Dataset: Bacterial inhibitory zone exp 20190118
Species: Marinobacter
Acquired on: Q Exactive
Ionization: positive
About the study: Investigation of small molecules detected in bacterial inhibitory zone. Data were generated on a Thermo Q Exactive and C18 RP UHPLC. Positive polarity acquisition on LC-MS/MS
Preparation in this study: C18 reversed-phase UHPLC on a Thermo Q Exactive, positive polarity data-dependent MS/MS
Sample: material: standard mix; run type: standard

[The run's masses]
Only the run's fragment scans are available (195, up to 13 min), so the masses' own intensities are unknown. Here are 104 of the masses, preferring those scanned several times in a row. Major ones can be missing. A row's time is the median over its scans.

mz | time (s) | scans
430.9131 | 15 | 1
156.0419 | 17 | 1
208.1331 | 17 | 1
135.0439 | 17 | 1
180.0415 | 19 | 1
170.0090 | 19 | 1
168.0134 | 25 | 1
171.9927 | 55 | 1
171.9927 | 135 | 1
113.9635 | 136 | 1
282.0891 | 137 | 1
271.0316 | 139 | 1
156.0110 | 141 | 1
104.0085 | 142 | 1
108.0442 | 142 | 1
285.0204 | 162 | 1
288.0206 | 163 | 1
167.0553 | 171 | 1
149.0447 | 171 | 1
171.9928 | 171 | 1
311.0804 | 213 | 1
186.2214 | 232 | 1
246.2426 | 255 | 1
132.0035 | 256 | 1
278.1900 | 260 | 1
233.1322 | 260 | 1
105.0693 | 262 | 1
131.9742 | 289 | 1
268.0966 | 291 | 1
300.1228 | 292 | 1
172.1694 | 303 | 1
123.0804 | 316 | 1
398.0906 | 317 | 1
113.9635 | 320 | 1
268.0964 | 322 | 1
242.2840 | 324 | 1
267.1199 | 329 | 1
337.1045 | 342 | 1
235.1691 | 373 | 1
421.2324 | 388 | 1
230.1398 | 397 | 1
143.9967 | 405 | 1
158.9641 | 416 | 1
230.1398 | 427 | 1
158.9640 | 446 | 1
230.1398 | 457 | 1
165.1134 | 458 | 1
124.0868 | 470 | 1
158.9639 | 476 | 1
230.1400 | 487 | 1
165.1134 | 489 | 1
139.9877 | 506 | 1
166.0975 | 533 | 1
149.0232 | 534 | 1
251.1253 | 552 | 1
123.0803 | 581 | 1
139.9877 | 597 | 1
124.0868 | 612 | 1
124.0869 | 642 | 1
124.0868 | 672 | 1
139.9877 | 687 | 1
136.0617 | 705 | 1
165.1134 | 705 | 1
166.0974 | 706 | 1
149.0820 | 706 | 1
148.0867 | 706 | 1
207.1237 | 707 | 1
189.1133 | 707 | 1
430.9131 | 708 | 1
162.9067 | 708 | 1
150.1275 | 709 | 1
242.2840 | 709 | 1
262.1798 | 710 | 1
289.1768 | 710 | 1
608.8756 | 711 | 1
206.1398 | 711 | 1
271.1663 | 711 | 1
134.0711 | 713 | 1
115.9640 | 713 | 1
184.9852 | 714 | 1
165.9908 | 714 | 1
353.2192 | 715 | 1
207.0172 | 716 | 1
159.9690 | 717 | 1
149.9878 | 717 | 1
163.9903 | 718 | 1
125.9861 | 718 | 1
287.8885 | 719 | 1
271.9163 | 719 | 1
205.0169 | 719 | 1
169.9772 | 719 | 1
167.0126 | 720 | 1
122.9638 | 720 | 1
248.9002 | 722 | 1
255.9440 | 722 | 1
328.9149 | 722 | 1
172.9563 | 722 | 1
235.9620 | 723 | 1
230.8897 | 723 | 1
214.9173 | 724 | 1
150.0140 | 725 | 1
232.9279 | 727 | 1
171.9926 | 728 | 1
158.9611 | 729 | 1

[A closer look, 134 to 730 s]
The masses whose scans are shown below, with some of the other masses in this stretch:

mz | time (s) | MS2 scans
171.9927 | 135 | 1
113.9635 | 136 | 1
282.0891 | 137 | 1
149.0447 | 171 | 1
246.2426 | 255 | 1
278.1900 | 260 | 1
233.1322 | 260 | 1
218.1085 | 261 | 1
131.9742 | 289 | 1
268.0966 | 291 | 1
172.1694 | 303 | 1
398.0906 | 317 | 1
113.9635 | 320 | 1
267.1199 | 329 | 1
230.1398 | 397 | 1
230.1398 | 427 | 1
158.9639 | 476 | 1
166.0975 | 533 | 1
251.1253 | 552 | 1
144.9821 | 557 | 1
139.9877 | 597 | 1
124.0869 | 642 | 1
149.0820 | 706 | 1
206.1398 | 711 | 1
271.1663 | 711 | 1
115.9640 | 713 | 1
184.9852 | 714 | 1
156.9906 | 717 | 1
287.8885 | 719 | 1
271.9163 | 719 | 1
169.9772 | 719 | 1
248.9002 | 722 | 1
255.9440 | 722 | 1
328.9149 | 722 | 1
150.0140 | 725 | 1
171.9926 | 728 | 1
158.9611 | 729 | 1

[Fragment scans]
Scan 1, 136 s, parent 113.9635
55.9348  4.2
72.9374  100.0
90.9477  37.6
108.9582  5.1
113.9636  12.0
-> Reads as inorganic or metal-containing ion. Confidence 0.80.

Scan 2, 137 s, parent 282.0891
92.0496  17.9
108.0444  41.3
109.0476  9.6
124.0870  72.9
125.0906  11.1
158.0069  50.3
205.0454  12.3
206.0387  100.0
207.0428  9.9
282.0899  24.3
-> Unassigned.

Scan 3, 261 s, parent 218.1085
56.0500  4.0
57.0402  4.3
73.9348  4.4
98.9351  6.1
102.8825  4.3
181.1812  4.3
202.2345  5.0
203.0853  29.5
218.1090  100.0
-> Tentative formulas, best first: C12H13FN3+ 0.12.

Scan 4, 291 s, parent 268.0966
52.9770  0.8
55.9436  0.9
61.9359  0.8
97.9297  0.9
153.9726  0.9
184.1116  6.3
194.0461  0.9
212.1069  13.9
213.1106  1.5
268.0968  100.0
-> Tentative formulas, best first: C16H14NO3+ 0.76. If right, neutral C16H13NO3, [M+H]+. Under C16H14NO3+: fragments: 212.1069 C14H14NO+, 184.1116 C13H14N+.

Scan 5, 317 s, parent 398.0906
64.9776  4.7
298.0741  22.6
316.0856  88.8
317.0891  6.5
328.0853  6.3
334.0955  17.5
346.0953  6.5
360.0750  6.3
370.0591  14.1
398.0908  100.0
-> Neutral losses: C2H4 to 370.0591. Tentative formulas, best first: C17H20NO8S+ 0.67. Under C17H20NO8S+: assigned ions: 370.0591 C15H16NO8S+, 360.0750 C14H18NO8S+, 328.0853 C14H18NO6S+, 316.0856 C13H18NO6S+, 298.0741 C13H16NO5S+.

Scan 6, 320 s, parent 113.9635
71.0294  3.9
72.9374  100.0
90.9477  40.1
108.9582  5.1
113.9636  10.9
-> Probably not a sample metabolite as such: iron adduct ion, FeC2H4NO+. Confidence 0.97.

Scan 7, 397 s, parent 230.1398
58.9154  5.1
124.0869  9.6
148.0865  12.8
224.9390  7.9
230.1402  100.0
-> Best ion formula, uncertain: C12H16N5+. This scan alone may not settle the call. Confidence 0.68.
Fragment ions:
230.1402 precursor
148.0865 C8H10N3+ (loss of C4H6N2)
124.0869 C6H10N3+

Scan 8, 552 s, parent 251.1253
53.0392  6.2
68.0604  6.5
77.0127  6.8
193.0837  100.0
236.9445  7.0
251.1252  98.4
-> Best ion formula, uncertain: C12H20NaO4+. Confidence 0.90.
Fragment ions:
251.1252 precursor
193.0837 C9H14NaO3+ (loss of C3H6O)
53.0392 C4H5+

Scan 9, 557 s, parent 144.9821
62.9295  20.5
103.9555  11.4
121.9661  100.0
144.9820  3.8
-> Reads as inorganic or metal-containing ion. Confidence 0.80.

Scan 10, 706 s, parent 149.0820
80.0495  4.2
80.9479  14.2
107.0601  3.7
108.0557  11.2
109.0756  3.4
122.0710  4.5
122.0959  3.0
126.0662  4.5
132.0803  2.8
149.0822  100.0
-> Best ion formula, uncertain: C7H9N4+.

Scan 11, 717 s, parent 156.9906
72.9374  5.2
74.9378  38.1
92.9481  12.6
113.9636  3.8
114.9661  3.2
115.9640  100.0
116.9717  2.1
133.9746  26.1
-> Reads as inorganic or metal-containing ion. Confidence 0.80.

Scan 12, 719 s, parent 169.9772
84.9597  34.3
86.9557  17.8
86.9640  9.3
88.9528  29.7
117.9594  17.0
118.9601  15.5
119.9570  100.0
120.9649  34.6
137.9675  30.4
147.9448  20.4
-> Reads as inorganic or metal-containing ion. Confidence 0.80.

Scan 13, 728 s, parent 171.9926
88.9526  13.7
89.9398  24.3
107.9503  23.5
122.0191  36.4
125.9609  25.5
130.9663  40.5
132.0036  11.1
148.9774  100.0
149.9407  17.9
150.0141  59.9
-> Reads as inorganic or metal-containing ion. Confidence 0.80.

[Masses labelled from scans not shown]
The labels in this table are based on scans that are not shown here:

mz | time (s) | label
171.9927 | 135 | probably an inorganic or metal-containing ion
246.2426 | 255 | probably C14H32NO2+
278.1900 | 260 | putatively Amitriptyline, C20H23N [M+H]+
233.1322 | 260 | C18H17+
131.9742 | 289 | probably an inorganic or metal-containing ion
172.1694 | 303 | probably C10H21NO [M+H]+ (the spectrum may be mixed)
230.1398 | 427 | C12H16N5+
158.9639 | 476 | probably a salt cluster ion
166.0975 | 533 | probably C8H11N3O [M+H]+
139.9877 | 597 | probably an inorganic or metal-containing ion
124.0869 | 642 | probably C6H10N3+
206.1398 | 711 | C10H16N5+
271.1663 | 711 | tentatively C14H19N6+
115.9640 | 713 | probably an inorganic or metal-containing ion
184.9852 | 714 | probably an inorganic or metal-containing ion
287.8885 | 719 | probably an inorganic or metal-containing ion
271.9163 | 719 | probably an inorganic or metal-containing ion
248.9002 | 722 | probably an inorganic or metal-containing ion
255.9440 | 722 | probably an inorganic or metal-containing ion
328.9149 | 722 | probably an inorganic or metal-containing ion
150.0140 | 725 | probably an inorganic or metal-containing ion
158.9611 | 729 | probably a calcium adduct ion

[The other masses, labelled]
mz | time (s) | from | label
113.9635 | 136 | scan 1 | probably an inorganic or metal-containing ion
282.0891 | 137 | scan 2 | unknown
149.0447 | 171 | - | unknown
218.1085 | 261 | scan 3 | unknown
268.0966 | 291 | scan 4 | unknown
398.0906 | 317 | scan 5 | unknown
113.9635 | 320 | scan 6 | probably an iron adduct ion
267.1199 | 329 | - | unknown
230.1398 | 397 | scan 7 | tentatively C12H16N5+
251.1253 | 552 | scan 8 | tentatively C12H20NaO4+
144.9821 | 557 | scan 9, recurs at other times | probably an inorganic or metal-containing ion (perhaps background, or a peak's tail)
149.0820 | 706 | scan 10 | tentatively C7H9N4+
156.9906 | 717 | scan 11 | probably an inorganic or metal-containing ion
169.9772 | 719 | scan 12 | probably an inorganic or metal-containing ion
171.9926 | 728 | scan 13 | probably an inorganic or metal-containing ion